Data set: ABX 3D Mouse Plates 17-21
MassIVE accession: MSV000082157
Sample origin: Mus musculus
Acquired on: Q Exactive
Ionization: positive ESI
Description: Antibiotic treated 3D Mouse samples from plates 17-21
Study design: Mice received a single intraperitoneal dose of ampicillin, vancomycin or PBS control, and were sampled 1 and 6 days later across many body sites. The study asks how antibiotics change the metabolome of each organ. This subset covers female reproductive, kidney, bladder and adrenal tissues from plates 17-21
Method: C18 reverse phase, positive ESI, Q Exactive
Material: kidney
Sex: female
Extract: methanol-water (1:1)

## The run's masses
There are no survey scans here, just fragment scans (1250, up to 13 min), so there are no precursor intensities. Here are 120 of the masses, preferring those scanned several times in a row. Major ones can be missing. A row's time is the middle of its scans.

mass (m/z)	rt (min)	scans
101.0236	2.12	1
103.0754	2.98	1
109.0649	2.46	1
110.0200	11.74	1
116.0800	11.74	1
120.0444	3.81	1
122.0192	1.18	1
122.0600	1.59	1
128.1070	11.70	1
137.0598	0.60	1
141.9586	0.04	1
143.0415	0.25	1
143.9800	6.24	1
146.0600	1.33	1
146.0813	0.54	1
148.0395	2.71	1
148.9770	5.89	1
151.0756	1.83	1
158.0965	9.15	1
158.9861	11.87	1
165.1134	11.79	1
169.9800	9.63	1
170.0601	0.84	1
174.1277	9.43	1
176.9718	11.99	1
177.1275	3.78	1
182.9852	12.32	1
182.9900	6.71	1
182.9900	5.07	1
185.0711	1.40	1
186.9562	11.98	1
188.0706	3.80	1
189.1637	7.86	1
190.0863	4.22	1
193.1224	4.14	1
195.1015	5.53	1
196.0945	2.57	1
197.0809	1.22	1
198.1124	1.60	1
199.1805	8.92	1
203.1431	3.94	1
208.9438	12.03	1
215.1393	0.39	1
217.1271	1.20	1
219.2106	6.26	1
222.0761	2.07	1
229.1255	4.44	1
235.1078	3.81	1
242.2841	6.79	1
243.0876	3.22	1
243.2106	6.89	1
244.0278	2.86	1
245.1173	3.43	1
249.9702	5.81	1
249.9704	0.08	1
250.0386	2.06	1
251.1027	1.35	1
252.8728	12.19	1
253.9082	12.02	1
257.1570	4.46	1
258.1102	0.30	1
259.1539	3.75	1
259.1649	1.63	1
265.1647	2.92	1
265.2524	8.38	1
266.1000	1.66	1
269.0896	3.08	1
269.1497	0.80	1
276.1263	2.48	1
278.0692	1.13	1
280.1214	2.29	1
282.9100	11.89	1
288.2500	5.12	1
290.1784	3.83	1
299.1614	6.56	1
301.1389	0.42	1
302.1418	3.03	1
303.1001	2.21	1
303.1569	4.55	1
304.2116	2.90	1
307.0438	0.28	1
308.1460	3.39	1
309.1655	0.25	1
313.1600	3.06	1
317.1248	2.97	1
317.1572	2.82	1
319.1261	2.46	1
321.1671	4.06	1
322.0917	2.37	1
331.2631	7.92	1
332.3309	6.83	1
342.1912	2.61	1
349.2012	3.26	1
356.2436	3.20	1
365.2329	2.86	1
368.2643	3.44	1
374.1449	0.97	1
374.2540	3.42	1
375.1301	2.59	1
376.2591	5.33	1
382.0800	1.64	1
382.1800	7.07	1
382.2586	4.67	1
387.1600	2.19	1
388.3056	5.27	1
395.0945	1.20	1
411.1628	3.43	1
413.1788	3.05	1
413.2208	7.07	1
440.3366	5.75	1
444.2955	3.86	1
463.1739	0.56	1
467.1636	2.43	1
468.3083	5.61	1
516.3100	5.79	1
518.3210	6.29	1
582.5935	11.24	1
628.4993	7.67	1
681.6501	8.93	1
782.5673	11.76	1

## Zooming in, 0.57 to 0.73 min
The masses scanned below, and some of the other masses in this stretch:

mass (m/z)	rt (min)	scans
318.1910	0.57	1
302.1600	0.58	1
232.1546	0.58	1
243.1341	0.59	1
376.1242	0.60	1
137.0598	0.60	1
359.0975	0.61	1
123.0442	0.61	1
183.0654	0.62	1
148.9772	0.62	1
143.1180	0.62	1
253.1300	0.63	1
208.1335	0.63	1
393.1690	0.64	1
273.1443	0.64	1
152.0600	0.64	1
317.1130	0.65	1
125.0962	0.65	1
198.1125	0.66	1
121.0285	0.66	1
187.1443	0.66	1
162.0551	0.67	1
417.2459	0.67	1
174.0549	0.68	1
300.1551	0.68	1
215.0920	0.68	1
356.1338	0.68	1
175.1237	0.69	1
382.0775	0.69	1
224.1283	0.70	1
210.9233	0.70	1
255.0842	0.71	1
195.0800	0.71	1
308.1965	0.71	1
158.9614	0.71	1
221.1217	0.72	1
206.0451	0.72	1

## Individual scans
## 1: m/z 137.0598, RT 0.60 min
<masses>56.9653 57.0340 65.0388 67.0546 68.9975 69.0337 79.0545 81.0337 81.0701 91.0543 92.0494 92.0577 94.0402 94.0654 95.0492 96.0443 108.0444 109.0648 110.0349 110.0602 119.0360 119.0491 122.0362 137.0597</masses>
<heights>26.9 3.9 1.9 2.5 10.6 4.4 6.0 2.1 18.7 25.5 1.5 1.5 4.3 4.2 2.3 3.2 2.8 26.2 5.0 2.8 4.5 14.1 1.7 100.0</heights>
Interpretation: Ion formula C8H9O2+; adduct and structure open. Estimated probability 0.99.
Peak assignments:
  m/z 57.0340 C3H5O+
  m/z 65.0388 C5H5+
  m/z 67.0546 C5H7+
  m/z 68.9975 C3HO2+
  m/z 69.0337 C4H5O+
  m/z 79.0545 C6H7+
  m/z 81.0337 C5H5O+
  m/z 81.0701 C6H9+
  m/z 91.0543 C7H7+
  m/z 95.0492 C6H7O+
  m/z 109.0648 C7H9O+
  m/z 119.0491 C8H7O+
  m/z 137.0597 precursor

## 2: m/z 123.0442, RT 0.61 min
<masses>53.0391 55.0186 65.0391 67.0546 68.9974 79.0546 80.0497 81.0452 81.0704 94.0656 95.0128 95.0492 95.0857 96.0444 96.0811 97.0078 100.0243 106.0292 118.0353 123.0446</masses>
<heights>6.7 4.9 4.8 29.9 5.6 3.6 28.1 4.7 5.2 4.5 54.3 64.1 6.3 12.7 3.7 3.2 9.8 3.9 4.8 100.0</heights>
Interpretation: Ion formula C7H7O2+; adduct and structure open. Estimated probability 1.00.
Peak assignments:
  m/z 53.0391 C4H5+
  m/z 55.0186 C3H3O+
  m/z 65.0391 C5H5+
  m/z 67.0546 C5H7+
  m/z 68.9974 C3HO2+
  m/z 79.0546 C6H7+
  m/z 95.0128 C5H3O2+
  m/z 95.0492 C6H7O+
  m/z 123.0446 precursor

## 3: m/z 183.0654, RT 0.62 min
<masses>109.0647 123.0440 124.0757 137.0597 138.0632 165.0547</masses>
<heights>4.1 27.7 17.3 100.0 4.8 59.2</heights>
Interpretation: Tentatively 3,5-Dihydroxyphenylpropionoic acid, O=C(O)CCc1cc(O)cc(O)c1 (C9H10O4, [M+H]+). Estimated probability 0.60.
Structure candidates for C9H10O4 [M+H]+, most likely first:
  3,5-Dihydroxyphenylpropionoic acid, O=C(O)CCc1cc(O)cc(O)c1, p=60%
  none of these, p=40%
Peak assignments:
  m/z 109.0647 C7H9O+
  m/z 123.0440 C7H7O2+
  m/z 137.0597 C8H9O2+
  m/z 165.0547 C9H9O3+

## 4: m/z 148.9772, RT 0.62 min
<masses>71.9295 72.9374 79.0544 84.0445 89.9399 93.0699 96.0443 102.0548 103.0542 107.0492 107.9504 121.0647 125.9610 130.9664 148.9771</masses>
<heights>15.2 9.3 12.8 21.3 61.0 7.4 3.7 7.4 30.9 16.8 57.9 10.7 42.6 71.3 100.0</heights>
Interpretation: Likely iron adduct ion: FeC2H7NO3+. Estimated probability 0.97.

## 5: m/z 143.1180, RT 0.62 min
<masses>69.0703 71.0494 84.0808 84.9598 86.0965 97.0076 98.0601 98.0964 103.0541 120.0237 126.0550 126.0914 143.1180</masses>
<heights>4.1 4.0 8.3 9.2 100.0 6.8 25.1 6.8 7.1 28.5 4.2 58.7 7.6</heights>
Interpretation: Ion C7H15N2O+, likely [M+H]+ of C7H14N2O; structure open. Estimated probability 0.85. Likely class: Carboxylic acids and derivatives.
Peak assignments:
  m/z 69.0703 C5H9+
  m/z 71.0494 C4H7O+
  m/z 84.0808 C5H10N+
  m/z 86.0965 C5H12N+
  m/z 98.0601 C5H8NO+
  m/z 98.0964 C6H12N+
  m/z 126.0914 C7H12NO+
  m/z 143.1180 precursor

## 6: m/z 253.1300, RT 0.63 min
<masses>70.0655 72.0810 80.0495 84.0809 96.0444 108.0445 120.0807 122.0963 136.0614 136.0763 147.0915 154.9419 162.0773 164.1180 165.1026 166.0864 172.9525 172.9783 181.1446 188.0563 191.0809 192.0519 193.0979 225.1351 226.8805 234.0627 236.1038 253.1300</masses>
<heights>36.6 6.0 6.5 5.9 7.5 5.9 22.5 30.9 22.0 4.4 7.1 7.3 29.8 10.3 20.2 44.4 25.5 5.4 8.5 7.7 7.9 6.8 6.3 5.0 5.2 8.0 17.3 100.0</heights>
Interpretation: Tentative composition C11H17N4O3+. Estimated probability 0.74.
Peak assignments:
  m/z 70.0655 C4H8N+
  m/z 72.0810 C4H10N+
  m/z 80.0495 C5H6N+
  m/z 84.0809 C5H10N+
  m/z 96.0444 C5H6NO+
  m/z 108.0445 C6H6NO+
  m/z 120.0807 C8H10N+
  m/z 122.0963 C8H12N+
  m/z 136.0763 C8H10NO+
  m/z 147.0915 C9H11N2+
  m/z 164.1180 C9H14N3+
  m/z 165.1026 C9H13N2O+
  m/z 166.0864 C9H12NO2+
  m/z 181.1446 C9H17N4+
  m/z 191.0809 C10H11N2O2+
  m/z 193.0979 C10H13N2O2+
  m/z 225.1351 C10H17N4O2+
  m/z 236.1038 C11H14N3O3+
  m/z 253.1300 precursor

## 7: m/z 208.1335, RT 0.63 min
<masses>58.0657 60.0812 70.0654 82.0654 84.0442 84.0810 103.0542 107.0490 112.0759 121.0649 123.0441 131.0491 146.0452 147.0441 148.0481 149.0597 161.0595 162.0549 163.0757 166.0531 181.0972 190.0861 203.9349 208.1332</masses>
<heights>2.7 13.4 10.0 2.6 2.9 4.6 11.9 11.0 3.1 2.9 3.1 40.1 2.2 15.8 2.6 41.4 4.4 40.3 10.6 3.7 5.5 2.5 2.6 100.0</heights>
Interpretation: Ion formula C12H18NO2+; adduct and structure open. Estimated probability 0.99.
Peak assignments:
  m/z 58.0657 C3H8N+
  m/z 60.0812 C3H10N+
  m/z 70.0654 C4H8N+
  m/z 82.0654 C5H8N+
  m/z 84.0442 C4H6NO+
  m/z 84.0810 C5H10N+
  m/z 103.0542 C8H7+
  m/z 107.0490 C7H7O+
  m/z 112.0759 C6H10NO+
  m/z 121.0649 C8H9O+
  m/z 123.0441 C7H7O2+
  m/z 131.0491 C9H7O+
  m/z 149.0597 C9H9O2+
  m/z 163.0757 C10H11O2+
  m/z 208.1332 precursor

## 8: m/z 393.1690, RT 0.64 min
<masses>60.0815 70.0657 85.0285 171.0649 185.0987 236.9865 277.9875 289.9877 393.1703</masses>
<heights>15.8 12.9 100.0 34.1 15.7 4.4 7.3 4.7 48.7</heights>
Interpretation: Formula candidates: C16H29N2O7S+, score 0.44. Fragments with one fitting formula: 85.0285 C4H5O2+, 70.0657 C4H8N+, 60.0815 C3H10N+. Possible markers: 85.0285 (the acylcarnitine marker).

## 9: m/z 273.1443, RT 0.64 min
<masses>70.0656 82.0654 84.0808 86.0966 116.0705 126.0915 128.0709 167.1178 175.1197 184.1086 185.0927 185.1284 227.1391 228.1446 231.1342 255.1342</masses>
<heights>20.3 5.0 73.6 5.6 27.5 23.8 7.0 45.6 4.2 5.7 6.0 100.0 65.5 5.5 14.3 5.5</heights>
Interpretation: Ion C12H21N2O5+, likely [M+H]+ of C12H20N2O5; structure open. Estimated probability 0.86. Likely class: Carboxylic acids and derivatives.
Structure candidates for C12H20N2O5 [M+H]+, most likely first:
  2-acetamido-6-(4-hydroxy-2-oxopyrrolidin-1-yl)hexanoic acid, CC(=O)NC(CCCCN1CC(O)CC1=O)C(=O)O, p=50%
  none of these, p=50%
Peak assignments:
  m/z 70.0656 C4H8N+
  m/z 82.0654 C5H8N+
  m/z 84.0808 C5H10N+
  m/z 86.0966 C5H12N+
  m/z 116.0705 C5H10NO2+
  m/z 126.0915 C7H12NO+
  m/z 128.0709 C6H10NO2+
  m/z 167.1178 C9H15N2O+
  m/z 185.0927 C8H13N2O3+
  m/z 185.1284 C9H17N2O2+
  m/z 227.1391 C11H19N2O3+
  m/z 231.1342 C10H19N2O4+
  m/z 255.1342 C12H19N2O4+

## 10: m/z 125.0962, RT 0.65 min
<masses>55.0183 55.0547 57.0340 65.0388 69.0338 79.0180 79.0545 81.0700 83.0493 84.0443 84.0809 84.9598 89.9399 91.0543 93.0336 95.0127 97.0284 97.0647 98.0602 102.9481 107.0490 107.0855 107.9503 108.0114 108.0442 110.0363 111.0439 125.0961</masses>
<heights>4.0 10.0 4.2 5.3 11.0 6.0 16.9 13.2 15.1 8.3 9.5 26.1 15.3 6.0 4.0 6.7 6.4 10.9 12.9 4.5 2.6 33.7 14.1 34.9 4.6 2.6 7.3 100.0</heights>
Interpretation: Neutral losses: H2O to 107.0855, C3H6 to 83.0493, C2H6O to 79.0545, C4H8 to 69.0338. Fragments with one fitting formula: 107.0855 C8H11+, 97.0647 C6H9O+, 84.0809 C5H10N+, 83.0493 C5H7O+, 81.0700 C6H9+, 79.0545 C6H7+, 69.0338 C4H5O+, 65.0388 C5H5+, 57.0340 C3H5O+, 55.0547 C4H7+, 55.0183 C3H3O+. Possible markers: 84.0809 (lysine or pipecolate immonium).

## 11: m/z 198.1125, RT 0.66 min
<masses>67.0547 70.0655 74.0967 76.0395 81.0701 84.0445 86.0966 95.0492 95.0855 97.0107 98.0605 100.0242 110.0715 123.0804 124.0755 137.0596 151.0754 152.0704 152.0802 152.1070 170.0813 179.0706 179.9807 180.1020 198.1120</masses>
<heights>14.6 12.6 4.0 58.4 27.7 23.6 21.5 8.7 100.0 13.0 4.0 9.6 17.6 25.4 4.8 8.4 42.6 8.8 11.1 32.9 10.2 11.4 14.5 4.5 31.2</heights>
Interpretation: Ion C10H16NO3+, likely [M+H]+ of C10H15NO3; structure open. Estimated probability 0.82. Likely class: Carboxylic acids and derivatives.
Structure candidates for C10H15NO3 [M+H]+, most likely first:
  Octadienoylglycine, CCCC=CCCC(=O)N=CC(=O)O, p=37%
  none of these, p=63%
Peak assignments:
  m/z 67.0547 C5H7+
  m/z 70.0655 C4H8N+
  m/z 74.0967 C4H12N+
  m/z 76.0395 C2H6NO2+
  m/z 81.0701 C6H9+
  m/z 84.0445 C4H6NO+
  m/z 86.0966 C5H12N+
  m/z 95.0492 C6H7O+
  m/z 95.0855 C7H11+
  m/z 98.0605 C5H8NO+
  m/z 123.0804 C8H11O+
  m/z 124.0755 C7H10NO+
  m/z 137.0596 C8H9O2+
  m/z 151.0754 C9H11O2+
  m/z 152.0704 C8H10NO2+
  m/z 152.1070 C9H14NO+
  m/z 170.0813 C8H12NO3+
  m/z 180.1020 C10H14NO2+
  m/z 198.1120 precursor

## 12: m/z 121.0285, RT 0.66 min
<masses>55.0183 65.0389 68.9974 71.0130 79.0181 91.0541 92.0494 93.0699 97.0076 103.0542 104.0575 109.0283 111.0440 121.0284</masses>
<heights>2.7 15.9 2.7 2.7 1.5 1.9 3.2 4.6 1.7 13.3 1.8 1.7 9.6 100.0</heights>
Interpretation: Ion formula C7H5O2+; adduct and structure open. Possibly formed in the source.

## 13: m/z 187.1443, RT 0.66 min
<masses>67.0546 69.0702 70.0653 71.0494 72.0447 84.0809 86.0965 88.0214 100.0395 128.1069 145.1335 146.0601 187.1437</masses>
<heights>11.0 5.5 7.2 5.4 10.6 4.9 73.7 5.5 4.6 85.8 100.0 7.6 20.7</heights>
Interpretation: Level 2: N-(5-acetamidopentyl)acetamide | C9H18N2O2 | [M+H]+ | CC(=O)NCCCCCNC(C)=O. Belongs to Carboxylic acids and derivatives.
Peak assignments:
  m/z 69.0702 C5H9+
  m/z 72.0447 C3H6NO+
  m/z 86.0965 C5H12N+
  m/z 128.1069 C7H14NO+ (*CCCCCNC(C)=O)
  m/z 145.1335 C7H17N2O+
  m/z 187.1437 precursor

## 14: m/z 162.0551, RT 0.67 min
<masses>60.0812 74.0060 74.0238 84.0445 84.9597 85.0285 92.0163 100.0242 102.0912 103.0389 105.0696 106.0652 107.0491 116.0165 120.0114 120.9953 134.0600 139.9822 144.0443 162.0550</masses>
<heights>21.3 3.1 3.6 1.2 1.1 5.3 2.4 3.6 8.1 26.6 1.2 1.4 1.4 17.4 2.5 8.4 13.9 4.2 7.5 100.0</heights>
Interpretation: Tentative composition C9H8NO2+.

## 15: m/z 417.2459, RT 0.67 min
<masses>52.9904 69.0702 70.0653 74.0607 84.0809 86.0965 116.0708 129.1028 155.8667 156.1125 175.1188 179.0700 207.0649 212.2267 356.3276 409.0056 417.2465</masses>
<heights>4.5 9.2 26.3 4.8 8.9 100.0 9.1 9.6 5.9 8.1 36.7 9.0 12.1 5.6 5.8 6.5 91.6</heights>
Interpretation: Ion C17H33N6O6+, likely [M+H]+ of C17H32N6O6; structure open. Estimated probability 0.91. Likely class: Polypeptides.
Structure candidates for C17H32N6O6 [M+H]+, most likely first:
  glutamylleucylarginine, CC(C)CC(NC(=O)C(N)CCC(=O)O)C(=O)NC(CCCN=C(N)N)C(=O)O, p=9%
  CC(C)CC(NC(=O)CCC(N)C(=O)O)C(=O)NC(CCCN=C(N)N)C(=O)O, p=6%
  leucylglutamylarginine, CC(C)CC(N)C(=O)NC(CCC(=O)O)C(=O)NC(CCCN=C(N)N)C(=O)O, p=4%
  none of these, p=81%
Peak assignments:
  m/z 69.0702 C5H9+
  m/z 70.0653 C4H8N+
  m/z 74.0607 C3H8NO+
  m/z 84.0809 C5H10N+
  m/z 86.0965 C5H12N+
  m/z 116.0708 C5H10NO2+
  m/z 129.1028 C6H13N2O+
  m/z 156.1125 C7H14N3O+
  m/z 175.1188 C6H15N4O2+
  m/z 179.0700 C10H11O3+
  m/z 207.0649 C11H11O4+
  m/z 417.2465 precursor

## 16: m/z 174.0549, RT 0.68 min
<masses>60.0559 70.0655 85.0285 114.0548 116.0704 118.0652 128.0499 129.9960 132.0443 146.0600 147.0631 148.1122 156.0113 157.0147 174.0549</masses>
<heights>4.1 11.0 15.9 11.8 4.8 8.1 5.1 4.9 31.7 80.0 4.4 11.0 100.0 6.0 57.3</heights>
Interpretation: Ion C10H8NO2+, likely [M+H]+ of C10H7NO2; structure open.

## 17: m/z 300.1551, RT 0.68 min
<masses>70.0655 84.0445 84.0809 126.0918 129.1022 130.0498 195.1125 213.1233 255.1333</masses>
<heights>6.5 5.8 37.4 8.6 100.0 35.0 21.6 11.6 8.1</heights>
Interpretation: Ion formula C13H22N3O5+; adduct and structure open. Estimated probability 0.99.
Structure candidates, most likely first:
  CC(=O)NC(CCC(=O)NC1CCCCNC1=O)C(=O)O as [M+H]+ (in silico), p=19%
  CC(=O)NC(CCC(=O)O)C(=O)NC(CCCCN)C(=O)O as [M+H-H2O]+, p=10%
  none of these, p=71%
Peak assignments:
  m/z 70.0655 C4H8N+
  m/z 84.0445 C4H6NO+
  m/z 84.0809 C5H10N+
  m/z 126.0918 C7H12NO+
  m/z 129.1022 C6H13N2O+
  m/z 130.0498 C5H8NO3+
  m/z 195.1125 C10H15N2O2+
  m/z 213.1233 C10H17N2O3+
  m/z 255.1333 C12H19N2O4+

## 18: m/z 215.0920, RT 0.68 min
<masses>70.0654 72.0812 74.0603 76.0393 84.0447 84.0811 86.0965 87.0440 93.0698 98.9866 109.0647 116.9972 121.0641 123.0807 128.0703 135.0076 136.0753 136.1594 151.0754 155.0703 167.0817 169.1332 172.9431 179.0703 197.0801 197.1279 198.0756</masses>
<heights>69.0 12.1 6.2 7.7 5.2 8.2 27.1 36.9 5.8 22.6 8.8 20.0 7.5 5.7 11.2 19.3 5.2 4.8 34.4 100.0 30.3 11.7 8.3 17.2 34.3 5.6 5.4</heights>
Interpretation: Neutral losses: 2 H2O to 179.0703, C2H4O2 to 155.0703, CH2O2 + H2O to 151.0754. Fragments with one fitting formula: 167.0817 C8H11N2O2+, 155.0703 C8H11O3+, 123.0807 C8H11O+, 109.0647 C7H9O+, 93.0698 C7H9+, 87.0440 C4H7O2+, 84.0811 C5H10N+, 84.0447 C4H6NO+, 76.0393 C2H6NO2+, 74.0603 C3H8NO+, 72.0812 C4H10N+, 70.0654 C4H8N+. Possible markers: 70.0654 (proline immonium).

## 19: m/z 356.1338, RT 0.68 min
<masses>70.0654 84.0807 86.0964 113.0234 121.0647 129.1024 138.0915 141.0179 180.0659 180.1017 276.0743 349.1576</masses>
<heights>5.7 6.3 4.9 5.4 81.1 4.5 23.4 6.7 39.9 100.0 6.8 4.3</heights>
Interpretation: Ion C16H22NO8+, likely [M+H]+ of C16H21NO8; structure open. Estimated probability 0.97. Likely class: Organooxygen compounds.
Structure candidates for C16H21NO8 [M+H]+, most likely first:
  CC(=O)NCCc1ccc(OC2OC(C(=O)O)C(O)C(O)C2O)cc1 (in silico), p=21%
  none of these, p=79%
Peak assignments:
  m/z 70.0654 C4H8N+
  m/z 84.0807 C5H10N+
  m/z 86.0964 C5H12N+
  m/z 113.0234 C5H5O3+
  m/z 121.0647 C8H9O+
  m/z 138.0915 C8H12NO+
  m/z 141.0179 C6H5O4+
  m/z 180.0659 C9H10NO3+
  m/z 180.1017 C10H14NO2+

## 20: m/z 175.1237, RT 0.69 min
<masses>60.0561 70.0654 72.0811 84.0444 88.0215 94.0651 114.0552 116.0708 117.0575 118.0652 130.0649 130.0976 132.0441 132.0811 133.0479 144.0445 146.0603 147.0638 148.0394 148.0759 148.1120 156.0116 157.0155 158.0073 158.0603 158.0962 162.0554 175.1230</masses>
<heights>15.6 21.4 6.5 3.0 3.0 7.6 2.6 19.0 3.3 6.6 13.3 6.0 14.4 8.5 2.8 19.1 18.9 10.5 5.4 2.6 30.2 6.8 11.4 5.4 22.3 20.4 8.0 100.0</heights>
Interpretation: Tentative composition C11H15N2+. The call may need more than this one scan.

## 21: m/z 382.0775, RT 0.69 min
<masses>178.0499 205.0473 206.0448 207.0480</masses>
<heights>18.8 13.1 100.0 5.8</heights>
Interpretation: Ion C16H16NO10+, likely [M+H]+ of C16H15NO10; structure open. Estimated probability 0.97. Likely class: Organooxygen compounds.
Peak assignments:
  m/z 178.0499 C9H8NO3+
  m/z 206.0448 C10H8NO4+

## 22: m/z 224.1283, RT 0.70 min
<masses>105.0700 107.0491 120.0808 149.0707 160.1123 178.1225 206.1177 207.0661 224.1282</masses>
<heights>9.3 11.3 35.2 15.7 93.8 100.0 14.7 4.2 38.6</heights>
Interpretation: Ion formula C12H18NO3+; adduct and structure open. Estimated probability 1.00. Likely class: Carboxylic acids and derivatives.
Peak assignments:
  m/z 105.0700 C8H9+
  m/z 107.0491 C7H7O+
  m/z 120.0808 C8H10N+
  m/z 160.1123 C11H14N+
  m/z 178.1225 C11H16NO+
  m/z 206.1177 C12H16NO2+
  m/z 224.1282 precursor

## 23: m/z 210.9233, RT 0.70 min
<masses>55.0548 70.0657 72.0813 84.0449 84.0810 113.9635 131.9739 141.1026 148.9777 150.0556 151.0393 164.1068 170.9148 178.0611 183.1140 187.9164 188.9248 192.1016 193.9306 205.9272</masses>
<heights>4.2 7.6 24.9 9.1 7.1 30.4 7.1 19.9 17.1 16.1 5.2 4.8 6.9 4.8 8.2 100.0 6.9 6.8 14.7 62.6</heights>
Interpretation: Unassigned.

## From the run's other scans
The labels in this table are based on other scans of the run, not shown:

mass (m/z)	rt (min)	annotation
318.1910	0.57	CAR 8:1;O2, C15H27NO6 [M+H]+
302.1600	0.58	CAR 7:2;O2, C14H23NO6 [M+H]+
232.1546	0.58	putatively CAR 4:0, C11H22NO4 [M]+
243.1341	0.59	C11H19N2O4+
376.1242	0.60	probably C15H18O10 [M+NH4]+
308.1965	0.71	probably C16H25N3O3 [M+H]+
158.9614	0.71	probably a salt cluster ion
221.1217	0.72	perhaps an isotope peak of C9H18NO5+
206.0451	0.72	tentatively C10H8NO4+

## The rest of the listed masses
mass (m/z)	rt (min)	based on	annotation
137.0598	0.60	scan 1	C8H9O2+
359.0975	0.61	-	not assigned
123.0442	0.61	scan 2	C7H7O2+
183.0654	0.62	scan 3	tentatively 3,5-Dihydroxyphenylpropionoic acid, C9H10O4 [M+H]+
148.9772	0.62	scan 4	probably an iron adduct ion
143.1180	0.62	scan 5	probably C7H14N2O [M+H]+
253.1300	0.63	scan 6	tentatively C11H17N4O3+
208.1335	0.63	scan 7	C12H18NO2+
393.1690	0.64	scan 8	not assigned
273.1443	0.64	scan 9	probably C12H20N2O5 [M+H]+
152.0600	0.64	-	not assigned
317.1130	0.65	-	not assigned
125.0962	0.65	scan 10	not assigned
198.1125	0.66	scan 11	probably C10H15NO3 [M+H]+
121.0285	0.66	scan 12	probably C7H5O2+
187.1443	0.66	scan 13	putatively N-(5-acetamidopentyl)acetamide, C9H18N2O2 [M+H]+
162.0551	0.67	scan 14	tentatively C9H8NO2+
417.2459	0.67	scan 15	probably C17H32N6O6 [M+H]+
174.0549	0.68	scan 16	probably C10H7NO2 [M+H]+
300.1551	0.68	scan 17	C13H22N3O5+
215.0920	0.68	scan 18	not assigned
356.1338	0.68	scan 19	probably C16H21NO8 [M+H]+
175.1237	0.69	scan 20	tentatively C11H15N2+
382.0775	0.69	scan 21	probably C16H15NO10 [M+H]+
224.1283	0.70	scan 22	C12H18NO3+
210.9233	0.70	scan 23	not assigned
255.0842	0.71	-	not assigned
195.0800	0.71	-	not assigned